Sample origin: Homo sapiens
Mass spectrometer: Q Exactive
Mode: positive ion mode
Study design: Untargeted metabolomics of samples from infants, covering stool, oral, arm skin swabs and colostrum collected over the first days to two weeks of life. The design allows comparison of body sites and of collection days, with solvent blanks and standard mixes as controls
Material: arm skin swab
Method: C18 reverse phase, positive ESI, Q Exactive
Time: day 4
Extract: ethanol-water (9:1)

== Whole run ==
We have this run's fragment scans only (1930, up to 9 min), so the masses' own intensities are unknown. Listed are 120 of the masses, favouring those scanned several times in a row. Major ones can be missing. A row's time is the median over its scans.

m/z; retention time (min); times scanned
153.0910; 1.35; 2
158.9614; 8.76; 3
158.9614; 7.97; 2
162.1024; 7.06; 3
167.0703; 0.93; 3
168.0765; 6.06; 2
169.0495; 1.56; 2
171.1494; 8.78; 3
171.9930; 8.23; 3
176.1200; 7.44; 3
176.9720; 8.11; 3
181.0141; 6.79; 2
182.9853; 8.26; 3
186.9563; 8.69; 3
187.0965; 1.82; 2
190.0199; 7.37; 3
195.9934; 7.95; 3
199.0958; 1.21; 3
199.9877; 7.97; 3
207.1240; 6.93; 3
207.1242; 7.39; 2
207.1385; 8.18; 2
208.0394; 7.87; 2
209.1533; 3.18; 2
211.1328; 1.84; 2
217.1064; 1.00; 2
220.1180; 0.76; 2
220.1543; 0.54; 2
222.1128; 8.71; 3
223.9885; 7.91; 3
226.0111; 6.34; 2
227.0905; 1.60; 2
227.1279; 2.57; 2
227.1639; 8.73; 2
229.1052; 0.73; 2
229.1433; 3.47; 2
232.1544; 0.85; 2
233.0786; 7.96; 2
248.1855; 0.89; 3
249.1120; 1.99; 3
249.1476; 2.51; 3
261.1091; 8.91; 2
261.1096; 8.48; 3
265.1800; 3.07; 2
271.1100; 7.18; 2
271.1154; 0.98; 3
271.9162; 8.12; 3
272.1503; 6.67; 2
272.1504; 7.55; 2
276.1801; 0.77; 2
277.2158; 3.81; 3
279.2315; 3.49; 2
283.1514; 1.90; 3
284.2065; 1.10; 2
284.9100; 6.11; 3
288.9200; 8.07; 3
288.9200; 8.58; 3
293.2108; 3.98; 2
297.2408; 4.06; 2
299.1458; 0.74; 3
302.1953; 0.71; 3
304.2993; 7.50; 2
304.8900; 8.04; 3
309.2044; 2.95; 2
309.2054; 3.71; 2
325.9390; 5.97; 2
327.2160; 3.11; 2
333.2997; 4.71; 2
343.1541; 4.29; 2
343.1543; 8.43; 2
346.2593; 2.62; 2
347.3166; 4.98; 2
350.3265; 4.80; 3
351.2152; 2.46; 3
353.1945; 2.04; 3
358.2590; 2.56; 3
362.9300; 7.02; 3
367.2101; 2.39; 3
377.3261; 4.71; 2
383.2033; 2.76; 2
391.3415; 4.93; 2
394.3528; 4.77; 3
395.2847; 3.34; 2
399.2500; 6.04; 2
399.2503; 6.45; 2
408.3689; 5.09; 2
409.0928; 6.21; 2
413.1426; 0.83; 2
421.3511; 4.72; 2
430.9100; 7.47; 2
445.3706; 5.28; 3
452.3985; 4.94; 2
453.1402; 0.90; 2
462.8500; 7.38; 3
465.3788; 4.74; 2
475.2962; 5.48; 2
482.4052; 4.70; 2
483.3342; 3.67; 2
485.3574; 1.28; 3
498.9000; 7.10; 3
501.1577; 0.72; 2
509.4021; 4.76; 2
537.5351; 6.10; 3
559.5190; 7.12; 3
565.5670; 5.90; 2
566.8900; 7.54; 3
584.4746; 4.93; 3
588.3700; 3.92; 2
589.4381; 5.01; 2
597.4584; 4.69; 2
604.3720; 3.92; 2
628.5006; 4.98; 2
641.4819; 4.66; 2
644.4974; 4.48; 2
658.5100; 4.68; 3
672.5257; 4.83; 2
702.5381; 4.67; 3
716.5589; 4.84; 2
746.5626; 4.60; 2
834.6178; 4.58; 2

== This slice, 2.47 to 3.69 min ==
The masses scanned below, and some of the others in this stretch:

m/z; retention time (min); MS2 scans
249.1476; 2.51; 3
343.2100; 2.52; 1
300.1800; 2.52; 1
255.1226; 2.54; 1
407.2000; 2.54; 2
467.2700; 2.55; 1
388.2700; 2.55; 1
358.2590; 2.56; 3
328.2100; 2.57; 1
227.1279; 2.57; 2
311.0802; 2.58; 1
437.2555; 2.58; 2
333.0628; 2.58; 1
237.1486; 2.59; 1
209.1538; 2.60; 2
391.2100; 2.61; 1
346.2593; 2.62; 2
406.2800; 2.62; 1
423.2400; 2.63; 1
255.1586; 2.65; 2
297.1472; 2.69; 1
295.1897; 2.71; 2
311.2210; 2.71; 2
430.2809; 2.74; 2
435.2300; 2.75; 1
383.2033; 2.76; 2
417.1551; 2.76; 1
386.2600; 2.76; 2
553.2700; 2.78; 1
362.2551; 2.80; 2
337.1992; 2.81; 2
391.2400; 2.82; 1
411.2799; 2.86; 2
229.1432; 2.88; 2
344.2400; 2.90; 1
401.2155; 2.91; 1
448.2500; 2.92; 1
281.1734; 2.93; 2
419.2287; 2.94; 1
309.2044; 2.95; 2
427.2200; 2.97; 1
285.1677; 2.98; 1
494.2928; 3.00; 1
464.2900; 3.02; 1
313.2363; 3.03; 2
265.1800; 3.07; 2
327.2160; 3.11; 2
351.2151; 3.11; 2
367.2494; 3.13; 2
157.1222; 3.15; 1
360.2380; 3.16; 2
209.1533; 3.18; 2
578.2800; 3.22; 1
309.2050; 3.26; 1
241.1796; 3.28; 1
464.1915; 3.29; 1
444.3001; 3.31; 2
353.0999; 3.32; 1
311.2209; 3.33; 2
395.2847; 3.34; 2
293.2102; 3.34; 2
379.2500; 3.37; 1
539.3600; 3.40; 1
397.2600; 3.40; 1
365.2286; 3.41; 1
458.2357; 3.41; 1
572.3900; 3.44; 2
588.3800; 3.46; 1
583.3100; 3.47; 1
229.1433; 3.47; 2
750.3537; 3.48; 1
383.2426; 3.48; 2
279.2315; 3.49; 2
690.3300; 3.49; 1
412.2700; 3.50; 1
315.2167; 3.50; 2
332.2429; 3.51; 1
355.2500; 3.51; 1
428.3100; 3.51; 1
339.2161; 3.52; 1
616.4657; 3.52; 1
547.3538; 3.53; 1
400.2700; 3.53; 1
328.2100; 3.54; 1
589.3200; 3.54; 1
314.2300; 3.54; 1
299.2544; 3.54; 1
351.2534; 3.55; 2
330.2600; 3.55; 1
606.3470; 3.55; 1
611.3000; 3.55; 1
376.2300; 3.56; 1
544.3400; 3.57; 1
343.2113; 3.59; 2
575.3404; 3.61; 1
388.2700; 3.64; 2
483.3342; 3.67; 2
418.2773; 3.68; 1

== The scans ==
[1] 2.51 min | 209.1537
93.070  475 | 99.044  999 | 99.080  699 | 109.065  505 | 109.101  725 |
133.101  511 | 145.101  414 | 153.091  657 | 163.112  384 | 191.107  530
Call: Likely formula C13H20O2 ([M+H]+, ion C13H21O2+). (p = 0.81).
Annotated peaks: 93.070 C7H9+ | 99.044 C5H7O2+ | 99.080 C6H11O+ | 109.065 C7H9O+ | 109.101 C8H13+ | 133.101 C10H13+ loss of C3H8O2 | 145.101 C11H13+ | 153.091 C9H13O2+ loss of C4H8 | 163.112 C11H15O+ loss of C2H6O

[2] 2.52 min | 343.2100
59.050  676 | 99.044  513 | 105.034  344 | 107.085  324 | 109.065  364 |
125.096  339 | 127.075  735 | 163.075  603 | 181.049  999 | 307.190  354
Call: Tentative composition C18H31O6+. (p = 0.78).
Annotated peaks: 59.050 C3H7O+ | 99.044 C5H7O2+ | 105.034 C7H5O+ | 107.085 C8H11+ | 109.065 C7H9O+ | 127.075 C7H11O2+ | 163.075 C10H11O2+ | 181.049 C9H9O4+ | 307.190 C18H27O4+ loss of 2 H2O

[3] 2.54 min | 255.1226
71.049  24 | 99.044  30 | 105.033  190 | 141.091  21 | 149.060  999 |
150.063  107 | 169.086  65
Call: Likely 2-[2-(2-hydroxyethoxy)ethoxy]ethyl benzoate, O=C(OCCOCCOCCO)c1ccccc1 (C13H18O5, [M+H]+). (p = 0.79).
Ranked candidates for C13H18O5 [M+H]+: 79% 2-[2-(2-hydroxyethoxy)ethoxy]ethyl benzoate, O=C(OCCOCCOCCO)c1ccccc1 | 21% other
Annotated peaks: 105.033 C7H5O+ benzoyl | 149.060 C9H9O2+ | 169.086 C9H13O3+ loss of C4H6O2

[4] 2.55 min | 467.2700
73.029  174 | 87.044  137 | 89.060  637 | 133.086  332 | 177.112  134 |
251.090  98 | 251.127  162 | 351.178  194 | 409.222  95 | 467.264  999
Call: Small ions: 89.060 C4H9O2+, 87.044 C4H7O2+, 73.029 C3H5O2+. Formula: undetermined. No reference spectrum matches.

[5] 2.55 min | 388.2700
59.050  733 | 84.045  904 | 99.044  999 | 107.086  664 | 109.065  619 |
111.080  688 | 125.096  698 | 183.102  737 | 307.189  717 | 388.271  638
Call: Tentative composition C20H38NO6+. Another ion of the same compound would help confirm this. (p = 0.59).
Annotated peaks: 59.050 C3H7O+ | 99.044 C5H7O2+ | 107.086 C8H11+ | 109.065 C7H9O+ | 111.080 C7H11O+ | 183.102 C10H15O3+ | 307.189 C18H27O4+ | 388.271 precursor

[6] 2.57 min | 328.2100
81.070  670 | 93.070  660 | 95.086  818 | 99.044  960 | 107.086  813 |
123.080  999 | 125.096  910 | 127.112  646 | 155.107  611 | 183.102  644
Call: Tentative composition C17H30NO5+. This scan alone may not settle the call. (p = 0.86).
Annotated peaks: 81.070 C6H9+ | 93.070 C7H9+ | 95.086 C7H11+ | 99.044 C5H7O2+ | 107.086 C8H11+ | 127.112 C8H15O+ | 155.107 C9H15O2+ | 183.102 C10H15O3+

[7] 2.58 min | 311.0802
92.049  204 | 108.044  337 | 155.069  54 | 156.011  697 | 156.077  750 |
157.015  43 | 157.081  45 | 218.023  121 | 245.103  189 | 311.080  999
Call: C12H14N4O4S, seen as [M+H]+. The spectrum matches Sulfadimethoxine, c1(NS(=O)(=O)c2ccc(N)cc2)cc(OC)nc(OC)n1 (MSI level 2). The isomer Sulfadoxine (COc1ncnc(NS(=O)(=O)c2ccc(N)cc2)c1OC) fits about as well.
Annotated peaks: 92.049 C6H6N+ | 108.044 C6H6NO+ | 156.011 C6H6NO2S+ | 156.077 C6H10N3O2+ | 218.023 C6H8N3O4S+ loss of C6H7N | 245.103 C12H13N4O2+ loss of H2O2S | 311.080 precursor

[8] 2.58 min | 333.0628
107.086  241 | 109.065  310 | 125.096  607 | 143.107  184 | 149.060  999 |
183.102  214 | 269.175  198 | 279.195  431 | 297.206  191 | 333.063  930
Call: Comes out with scan 7, and the two masses fit one molecule, C12H14N4O4S, as [M+H]+ there and [M+Na]+ here. Likely Sulfadimethoxine, COc1cc(NS(=O)(=O)c2ccc(N)cc2)nc(OC)n1 or a close isomer (C12H14N4O4S, [M+Na]+). Another ion of the same compound would help confirm this. (p = 0.76).
Annotated peaks: 107.086 C8H11+ | 109.065 C7H9O+ | 149.060 C9H9O2+ | 183.102 C11H14NNa+• | 333.063 precursor

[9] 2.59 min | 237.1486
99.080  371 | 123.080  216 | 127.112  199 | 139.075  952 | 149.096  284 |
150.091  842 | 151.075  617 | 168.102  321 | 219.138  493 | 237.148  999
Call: Likely formula C14H20O3 ([M+H]+, ion C14H21O3+). (p = 0.86).
Annotated peaks: 99.080 C6H11O+ | 127.112 C8H15O+ | 139.075 C8H11O2+ loss of C6H10O | 149.096 C10H13O+ loss of C4H8O2 | 151.075 C9H11O2+ loss of C5H10O | 219.138 C14H19O2+ loss of H2O | 237.148 precursor

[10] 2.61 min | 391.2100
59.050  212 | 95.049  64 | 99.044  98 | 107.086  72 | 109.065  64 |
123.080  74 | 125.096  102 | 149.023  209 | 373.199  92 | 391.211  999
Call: Tentative composition C20H32NaO6+. This scan alone may not settle the call. (p = 0.70).
Annotated peaks: 59.050 C3H7O+ | 95.049 C6H7O+ | 99.044 C5H7O2+ | 107.086 C8H11+ | 109.065 C7H9O+ | 149.023 C8H5O3+ | 373.199 C20H30NaO5+ loss of H2O | 391.211 precursor

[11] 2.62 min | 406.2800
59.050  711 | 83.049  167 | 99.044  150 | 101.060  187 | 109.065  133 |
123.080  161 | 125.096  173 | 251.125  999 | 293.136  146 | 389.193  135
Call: Likely formula C20H36O7 ([M+NH4]+, ion C20H40NO7+). This scan alone may not settle the call. (p = 0.75).
Annotated peaks: 59.050 C3H7O+ | 83.049 C5H7O+ | 99.044 C5H7O2+ | 101.060 C5H9O2+ | 109.065 C7H9O+

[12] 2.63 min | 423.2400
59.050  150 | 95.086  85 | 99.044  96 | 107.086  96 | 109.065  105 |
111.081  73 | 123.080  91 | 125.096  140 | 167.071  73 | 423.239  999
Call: Small ions: 107.086 C8H11+, 95.086 C7H11+, 59.050 C3H7O+. Formula candidates: C23H35O7+ 0.45; C24H31N4O3+ 0.17; C20H39O7S+ 0.09. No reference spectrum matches. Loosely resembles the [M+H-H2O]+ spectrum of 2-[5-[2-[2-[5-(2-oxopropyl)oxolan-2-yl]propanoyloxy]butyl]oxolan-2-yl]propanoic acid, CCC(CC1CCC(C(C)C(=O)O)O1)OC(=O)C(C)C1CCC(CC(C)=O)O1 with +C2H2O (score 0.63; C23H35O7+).

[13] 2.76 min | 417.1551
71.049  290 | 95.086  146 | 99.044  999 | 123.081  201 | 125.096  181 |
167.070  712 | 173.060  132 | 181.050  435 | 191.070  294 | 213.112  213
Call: Likely formula C22H24O8 ([M+H]+, ion C22H25O8+). This scan alone may not settle the call. (p = 0.73).
Ranked candidates: 6% COc1cc(C2OCC3C(c4cc(OC)c5c(c4)OCO5)OCC23)cc(OC)c1O as [M+H]+ | 3% COc1cc(C2OCC3C(c4cc(OC)c(O)c(OC)c4)OCC23)cc(C=O)c1O as [M+H]+ | 3% Ciwujiatone, COc1cc(C(=O)C2COC(c3cc(OC)c(O)c(OC)c3)C2CO)cc(OC)c1O as [M+H-H2O]+ | 3% 1-Acetoxypinoresinol, COc1cc(C2OCC3(OC(C)=O)C(c4ccc(O)c(OC)c4)OCC23)ccc1O as [M+H]+ | 85% other
Annotated peaks: 71.049 C4H7O+ | 95.086 C7H11+ | 99.044 C5H7O2+ | 167.070 C9H11O3+ | 173.060 C11H9O2+ | 181.050 C9H9O4+ | 191.070 C11H11O3+ | 213.112 C11H17O4+

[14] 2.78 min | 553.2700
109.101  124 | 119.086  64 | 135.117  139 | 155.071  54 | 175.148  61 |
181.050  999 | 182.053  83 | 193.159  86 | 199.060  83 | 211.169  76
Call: Small ions: 135.117 C10H15+, 119.086 C9H11+, 109.101 C8H13+. Formula: undetermined. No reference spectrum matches.

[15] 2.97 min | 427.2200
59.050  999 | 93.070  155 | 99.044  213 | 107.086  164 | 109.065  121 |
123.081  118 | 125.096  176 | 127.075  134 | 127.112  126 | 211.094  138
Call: Small ions: 107.086 C8H11+, 93.070 C7H9+, 59.050 C3H7O+. Formula: undetermined. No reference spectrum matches.

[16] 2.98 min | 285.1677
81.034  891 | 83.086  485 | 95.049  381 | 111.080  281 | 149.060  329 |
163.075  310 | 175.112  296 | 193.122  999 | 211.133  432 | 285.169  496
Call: Likely formula C15H24O5 ([M+H]+, ion C15H25O5+). (p = 0.89).
Ranked candidates for C15H24O5 [M+H]+: 15% CCC=CCC1C(=O)CCC1CC(=O)OCC(O)CO | 5% O=C(CCCCCCCc1ccco1)OCC(O)CO (in silico) | 80% other
Annotated peaks: 81.034 C5H5O+ | 83.086 C6H11+ | 95.049 C6H7O+ | 111.080 C7H11O+ | 149.060 C9H9O2+ | 175.112 C12H15O+ | 193.122 C12H17O2+ loss of C3H8O3 | 211.133 C12H19O3+ loss of C3H6O2 | 285.169 precursor

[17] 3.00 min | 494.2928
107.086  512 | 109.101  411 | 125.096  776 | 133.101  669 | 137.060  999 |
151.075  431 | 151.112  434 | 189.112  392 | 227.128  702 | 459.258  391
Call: Tentative composition C23H44NO10+. Another ion of the same compound would help confirm this. (p = 0.66).
Annotated peaks: 107.086 C8H11+ | 109.101 C8H13+ | 133.101 C10H13+ | 137.060 C8H9O2+ | 151.075 C9H11O2+ | 151.112 C10H15O+ | 189.112 C9H17O4+ | 227.128 C12H19O4+ | 459.258 C23H39O9+ loss of H2O + NH3

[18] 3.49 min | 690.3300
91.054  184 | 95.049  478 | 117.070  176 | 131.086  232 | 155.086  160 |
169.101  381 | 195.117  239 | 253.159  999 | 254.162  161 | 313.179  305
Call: Likely formula C32H48O15 ([M+NH4]+, ion C32H52NO15+). (p = 0.82).
Annotated peaks: 91.054 C7H7+ | 95.049 C6H7O+ | 117.070 C9H9+ | 131.086 C10H11+ | 155.086 C12H11+ | 169.101 C13H13+ | 195.117 C15H15+ | 253.159 C18H21O+ | 313.179 C20H25O3+

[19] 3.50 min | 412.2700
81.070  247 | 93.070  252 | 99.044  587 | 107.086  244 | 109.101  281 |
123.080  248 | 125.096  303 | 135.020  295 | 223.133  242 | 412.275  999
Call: Small ions: 109.101 C8H13+, 107.086 C8H11+, 93.070 C7H9+, 81.070 C6H9+. Formula: undetermined. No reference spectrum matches.

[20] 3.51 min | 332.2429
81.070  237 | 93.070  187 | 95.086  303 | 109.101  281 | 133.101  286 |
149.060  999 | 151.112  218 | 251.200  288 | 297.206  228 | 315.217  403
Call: Tentative composition C17H34NO5+. This spectrum alone may not be enough to confirm it. (p = 0.66).
Annotated peaks: 81.070 C6H9+ | 93.070 C7H9+ | 95.086 C7H11+ | 109.101 C8H13+ | 133.101 C10H13+ | 149.060 C9H9O2+ | 151.112 C10H15O+ | 251.200 C16H27O2+ | 297.206 C17H29O4+ loss of H2O + NH3 | 315.217 C17H31O5+ loss of NH3

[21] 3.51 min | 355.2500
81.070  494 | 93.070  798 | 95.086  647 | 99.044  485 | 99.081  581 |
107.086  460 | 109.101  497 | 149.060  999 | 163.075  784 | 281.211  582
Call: Tentative composition C20H35O5+. This scan alone may not settle the call. (p = 0.75).
Annotated peaks: 81.070 C6H9+ | 93.070 C7H9+ | 95.086 C7H11+ | 99.044 C5H7O2+ | 99.081 C6H11O+ | 107.086 C8H11+ | 109.101 C8H13+ | 149.060 C9H9O2+ | 163.075 C10H11O2+ | 281.211 C17H29O3+ loss of C3H6O2

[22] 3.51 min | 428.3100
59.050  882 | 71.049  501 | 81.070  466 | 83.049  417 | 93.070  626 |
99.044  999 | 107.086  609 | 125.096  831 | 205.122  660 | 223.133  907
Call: Small ions: 107.086 C8H11+, 93.070 C7H9+, 81.070 C6H9+, 59.050 C3H7O+. Formula: undetermined. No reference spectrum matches.

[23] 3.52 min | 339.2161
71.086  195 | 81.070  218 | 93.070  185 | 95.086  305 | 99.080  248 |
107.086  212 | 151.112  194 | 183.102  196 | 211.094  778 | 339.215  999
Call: Likely formula C19H30O5 ([M+H]+, ion C19H31O5+). (p = 0.85).
Ranked candidates for C19H30O5 [M+H]+: 17% idebenone, COC1=C(OC)C(=O)C(CCCCCCCCCCO)=C(C)C1=O | 83% other
Annotated peaks: 71.086 C5H11+ | 81.070 C6H9+ | 93.070 C7H9+ | 95.086 C7H11+ | 99.080 C6H11O+ | 107.086 C8H11+ | 151.112 C10H15O+ | 183.102 C10H15O3+ | 339.215 precursor

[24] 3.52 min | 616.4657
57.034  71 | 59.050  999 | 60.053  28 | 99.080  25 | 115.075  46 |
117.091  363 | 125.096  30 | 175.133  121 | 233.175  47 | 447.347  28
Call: Likely PPG (10), CC(O)COC(C)COC(C)COC(C)COC(C)COC(C)COC(C)COC(C)COC(C)COC(C)CO (C30H62O11, [M+NH4]+). (p = 0.80). Class: Organooxygen compounds.
Ranked candidates for C30H62O11 [M+NH4]+: 80% PPG (10), CC(O)COC(C)COC(C)COC(C)COC(C)COC(C)COC(C)COC(C)COC(C)COC(C)CO | 6% CC(O)COC(C)COC(C)COC(C)COC(C)COCC(C)OCC(C)OCC(C)OCC(C)OCC(C)O | 14% other
Annotated peaks: 57.034 C3H5O+ | 59.050 C3H7O+ | 115.075 C6H11O2+ | 117.091 C6H13O2+ | 175.133 C9H19O3+ | 233.175 C12H25O4+

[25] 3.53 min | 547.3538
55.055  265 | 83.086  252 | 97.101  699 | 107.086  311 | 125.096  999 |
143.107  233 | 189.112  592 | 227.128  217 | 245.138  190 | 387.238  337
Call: Small ions: 107.086 C8H11+, 97.101 C7H13+, 83.086 C6H11+, 55.055 C4H7+. Formula: undetermined. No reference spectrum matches.

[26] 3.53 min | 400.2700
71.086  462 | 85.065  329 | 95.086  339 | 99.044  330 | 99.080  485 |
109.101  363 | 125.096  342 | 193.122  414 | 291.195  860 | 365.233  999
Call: Likely formula C21H34O6 ([M+NH4]+, ion C21H38NO6+). (p = 0.81).
Annotated peaks: 71.086 C5H11+ | 85.065 C5H9O+ | 95.086 C7H11+ | 99.044 C5H7O2+ | 99.080 C6H11O+ | 109.101 C8H13+ | 193.122 C12H17O2+ | 291.195 C18H27O3+ | 365.233 C21H33O5+ loss of H2O + NH3

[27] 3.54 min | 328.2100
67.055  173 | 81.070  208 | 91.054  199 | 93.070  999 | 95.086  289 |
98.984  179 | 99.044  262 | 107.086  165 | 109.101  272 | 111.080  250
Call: Tentative composition C17H30NO5+. (p = 0.56).
Annotated peaks: 67.055 C5H7+ | 81.070 C6H9+ | 91.054 C7H7+ | 93.070 C7H9+ | 95.086 C7H11+ | 99.044 C5H7O2+ | 107.086 C8H11+ | 109.101 C8H13+ | 111.080 C7H11O+

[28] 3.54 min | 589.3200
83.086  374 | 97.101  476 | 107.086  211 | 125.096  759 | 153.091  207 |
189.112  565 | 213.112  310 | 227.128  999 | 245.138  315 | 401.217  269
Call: Tentative composition C29H49O12+.
Annotated peaks: 83.086 C6H11+ | 97.101 C7H13+ | 107.086 C8H11+ | 153.091 C9H13O2+ | 189.112 C9H17O4+ | 213.112 C11H17O4+ | 227.128 C12H19O4+ | 245.138 C12H21O5+ | 401.217 C20H33O8+

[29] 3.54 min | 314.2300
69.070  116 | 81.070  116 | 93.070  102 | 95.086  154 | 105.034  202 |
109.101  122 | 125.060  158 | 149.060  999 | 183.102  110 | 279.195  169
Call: Tentative composition C17H32NO4+. This scan alone may not settle the call. (p = 0.51).
Annotated peaks: 69.070 C5H9+ | 81.070 C6H9+ | 93.070 C7H9+ | 95.086 C7H11+ | 105.034 C7H5O+ | 109.101 C8H13+ | 125.060 C7H9O2+ | 149.060 C9H9O2+ | 183.102 C10H15O3+ | 279.195 C17H27O3+ loss of H2O + NH3

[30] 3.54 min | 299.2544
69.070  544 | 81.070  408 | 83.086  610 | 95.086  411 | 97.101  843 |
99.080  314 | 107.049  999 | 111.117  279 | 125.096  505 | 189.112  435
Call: Small ions: 97.101 C7H13+, 95.086 C7H11+, 83.086 C6H11+, 81.070 C6H9+, 69.070 C5H9+. Formula: undetermined. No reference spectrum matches.

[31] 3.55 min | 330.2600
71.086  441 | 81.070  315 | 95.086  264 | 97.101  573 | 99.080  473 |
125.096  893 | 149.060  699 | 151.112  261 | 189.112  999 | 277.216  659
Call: Small ions: 97.101 C7H13+, 95.086 C7H11+, 81.070 C6H9+, 71.086 C5H11+. Formula: undetermined. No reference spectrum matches.

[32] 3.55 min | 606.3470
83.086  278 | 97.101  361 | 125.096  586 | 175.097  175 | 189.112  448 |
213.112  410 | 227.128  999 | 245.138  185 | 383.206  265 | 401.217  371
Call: Tentative composition C29H52NO12+.
Annotated peaks: 83.086 C6H11+ | 97.101 C7H13+ | 175.097 C8H15O4+ | 189.112 C9H17O4+ | 213.112 C11H17O4+ | 227.128 C12H19O4+ | 245.138 C12H21O5+ | 383.206 C20H31O7+ | 401.217 C20H33O8+

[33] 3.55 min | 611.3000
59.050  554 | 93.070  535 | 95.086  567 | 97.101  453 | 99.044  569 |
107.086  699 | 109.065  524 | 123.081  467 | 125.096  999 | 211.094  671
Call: Tentative composition C29H48NaO12+.
Annotated peaks: 59.050 C3H7O+ | 93.070 C7H9+ | 95.086 C7H11+ | 97.101 C7H13+ | 99.044 C5H7O2+ | 107.086 C8H11+ | 109.065 C7H9O+ | 211.094 C9H16NaO4+

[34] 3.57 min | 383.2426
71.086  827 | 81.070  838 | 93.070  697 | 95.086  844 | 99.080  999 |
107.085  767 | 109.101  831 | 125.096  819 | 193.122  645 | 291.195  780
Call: Comes out with scan 26, and together they fit one molecule, C21H34O6, as [M+NH4]+ there and [M+H]+ here. That would make the ion C21H35O6+.
Annotated peaks: 71.086 C5H11+ | 81.070 C6H9+ | 93.070 C7H9+ | 95.086 C7H11+ | 99.080 C6H11O+ | 107.085 C8H11+ | 109.101 C8H13+ | 193.122 C12H17O2+ | 291.195 C18H27O3+ loss of C3H8O3

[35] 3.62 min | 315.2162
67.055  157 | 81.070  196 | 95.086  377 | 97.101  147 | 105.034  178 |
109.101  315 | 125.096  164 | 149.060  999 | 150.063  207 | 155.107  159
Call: Likely formula C17H30O5 ([M+H]+, ion C17H31O5+). (p = 0.80).
Annotated peaks: 67.055 C5H7+ | 81.070 C6H9+ | 95.086 C7H11+ | 97.101 C7H13+ | 105.034 C7H5O+ | 109.101 C8H13+ | 149.060 C9H9O2+ | 155.107 C9H15O2+

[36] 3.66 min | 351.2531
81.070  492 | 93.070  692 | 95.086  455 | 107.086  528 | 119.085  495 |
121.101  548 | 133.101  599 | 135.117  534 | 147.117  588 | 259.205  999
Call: Likely formula C21H34O4 ([M+H]+, ion C21H35O4+). (p = 0.93).
Annotated peaks: 81.070 C6H9+ | 93.070 C7H9+ | 95.086 C7H11+ | 107.086 C8H11+ | 119.085 C9H11+ | 133.101 C10H13+ | 135.117 C10H15+ | 147.117 C11H15+ | 259.205 C18H27O+ loss of C3H8O3

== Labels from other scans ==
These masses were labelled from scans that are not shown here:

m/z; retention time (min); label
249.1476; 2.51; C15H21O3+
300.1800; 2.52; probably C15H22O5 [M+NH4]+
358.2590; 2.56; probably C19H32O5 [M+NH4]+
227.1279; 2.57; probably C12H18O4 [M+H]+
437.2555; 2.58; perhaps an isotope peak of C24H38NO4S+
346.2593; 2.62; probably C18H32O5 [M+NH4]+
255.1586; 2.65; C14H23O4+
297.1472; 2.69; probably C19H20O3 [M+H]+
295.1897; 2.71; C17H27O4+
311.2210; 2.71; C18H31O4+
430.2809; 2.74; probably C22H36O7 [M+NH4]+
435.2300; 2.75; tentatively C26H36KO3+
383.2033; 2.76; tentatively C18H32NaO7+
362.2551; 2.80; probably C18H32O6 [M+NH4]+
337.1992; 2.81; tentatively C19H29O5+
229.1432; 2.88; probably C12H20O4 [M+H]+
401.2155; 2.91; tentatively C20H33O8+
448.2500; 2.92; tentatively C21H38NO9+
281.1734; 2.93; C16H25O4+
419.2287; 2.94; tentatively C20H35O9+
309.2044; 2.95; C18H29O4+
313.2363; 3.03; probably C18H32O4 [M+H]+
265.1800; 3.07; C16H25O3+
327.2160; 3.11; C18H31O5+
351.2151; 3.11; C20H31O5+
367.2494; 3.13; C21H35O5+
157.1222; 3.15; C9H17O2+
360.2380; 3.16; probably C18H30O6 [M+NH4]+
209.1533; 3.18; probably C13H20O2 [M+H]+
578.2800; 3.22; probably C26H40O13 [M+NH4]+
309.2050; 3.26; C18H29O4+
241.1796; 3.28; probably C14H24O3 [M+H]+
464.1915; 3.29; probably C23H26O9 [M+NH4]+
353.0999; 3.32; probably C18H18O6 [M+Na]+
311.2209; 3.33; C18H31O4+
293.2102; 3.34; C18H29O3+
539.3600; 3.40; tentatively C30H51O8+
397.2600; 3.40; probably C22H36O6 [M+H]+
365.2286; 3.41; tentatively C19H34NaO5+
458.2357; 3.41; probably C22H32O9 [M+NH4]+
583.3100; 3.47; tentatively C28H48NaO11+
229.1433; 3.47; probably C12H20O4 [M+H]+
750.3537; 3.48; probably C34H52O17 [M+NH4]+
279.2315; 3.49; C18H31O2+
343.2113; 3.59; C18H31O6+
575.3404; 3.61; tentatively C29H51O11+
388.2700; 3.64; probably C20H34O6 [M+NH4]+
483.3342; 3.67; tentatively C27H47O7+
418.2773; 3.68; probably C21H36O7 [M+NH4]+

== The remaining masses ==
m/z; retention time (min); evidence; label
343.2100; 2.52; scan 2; tentatively C18H31O6+
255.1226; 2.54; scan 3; likely 2-[2-(2-hydroxyethoxy)ethoxy]ethyl benzoate, C13H18O5 [M+H]+, usually a lab contaminant
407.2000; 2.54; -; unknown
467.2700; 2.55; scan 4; unknown
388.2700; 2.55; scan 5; tentatively C20H38NO6+
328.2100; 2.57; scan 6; tentatively C17H30NO5+
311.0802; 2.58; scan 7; putatively Sulfadimethoxine or an isomer, C12H14N4O4S [M+H]+, often an added standard
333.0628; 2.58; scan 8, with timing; probably [M+Na]+ of the molecule that gives 311.0802 (putatively Sulfadimethoxine or an isomer), often an added standard
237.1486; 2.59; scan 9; probably C14H20O3 [M+H]+
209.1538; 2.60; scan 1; probably C13H20O2 [M+H]+
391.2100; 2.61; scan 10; tentatively C20H32NaO6+
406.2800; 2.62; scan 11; probably C20H36O7 [M+NH4]+
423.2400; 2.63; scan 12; unknown
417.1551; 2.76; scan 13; probably C22H24O8 [M+H]+
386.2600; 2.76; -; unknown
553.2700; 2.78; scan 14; unknown
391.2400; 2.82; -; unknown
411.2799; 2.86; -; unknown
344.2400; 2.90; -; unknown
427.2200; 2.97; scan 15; unknown
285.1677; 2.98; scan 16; probably C15H24O5 [M+H]+
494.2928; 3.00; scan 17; tentatively C23H44NO10+
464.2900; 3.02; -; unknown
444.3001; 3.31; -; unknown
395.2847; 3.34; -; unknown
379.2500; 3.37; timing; probably [M+H-H2O]+ of the molecule that gives 397.2600 (C22H36O6)
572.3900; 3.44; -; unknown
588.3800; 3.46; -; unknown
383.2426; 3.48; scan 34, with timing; probably [M+H]+ of the molecule that gives 400.2700 (C21H34O6)
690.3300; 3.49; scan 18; probably C32H48O15 [M+NH4]+
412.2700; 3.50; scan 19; unknown
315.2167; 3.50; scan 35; probably C17H30O5 [M+H]+
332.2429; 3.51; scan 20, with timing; probably [M+NH4]+ of the molecule that gives 315.2167 (C17H30O5)
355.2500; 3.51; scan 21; tentatively C20H35O5+
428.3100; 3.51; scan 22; unknown
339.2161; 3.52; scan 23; probably C19H30O5 [M+H]+
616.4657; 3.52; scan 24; likely PPG (10), C30H62O11 [M+NH4]+, usually a lab contaminant
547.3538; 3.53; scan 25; unknown
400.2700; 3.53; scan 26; probably C21H34O6 [M+NH4]+
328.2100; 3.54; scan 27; tentatively C17H30NO5+
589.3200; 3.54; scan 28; tentatively C29H49O12+
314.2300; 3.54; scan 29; tentatively C17H32NO4+
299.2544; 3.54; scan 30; unknown
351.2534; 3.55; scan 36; probably C21H34O4 [M+H]+
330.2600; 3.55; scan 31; unknown
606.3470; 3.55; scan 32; tentatively C29H52NO12+
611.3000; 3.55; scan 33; tentatively C29H48NaO12+
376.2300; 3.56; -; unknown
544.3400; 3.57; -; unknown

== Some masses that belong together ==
- At 2.58 min, 2 masses probably come from one molecule, putatively Sulfadimethoxine or an isomer (C12H14N4O4S), often an added standard: 311.0802 [M+H]+ and 333.0628 [M+Na]+.
- At 3.40 min, 2 masses probably come from one molecule, C22H36O6: 397.2600 [M+H]+ and 379.2500 [M+H-H2O]+.
- At 3.50 min, 2 masses probably come from one molecule, C17H30O5: 315.2167 [M+H]+ and 332.2429 [M+NH4]+.
- At 3.53 min, 2 masses probably come from one molecule, C21H34O6: 400.2700 [M+NH4]+ and 383.2426 [M+H]+.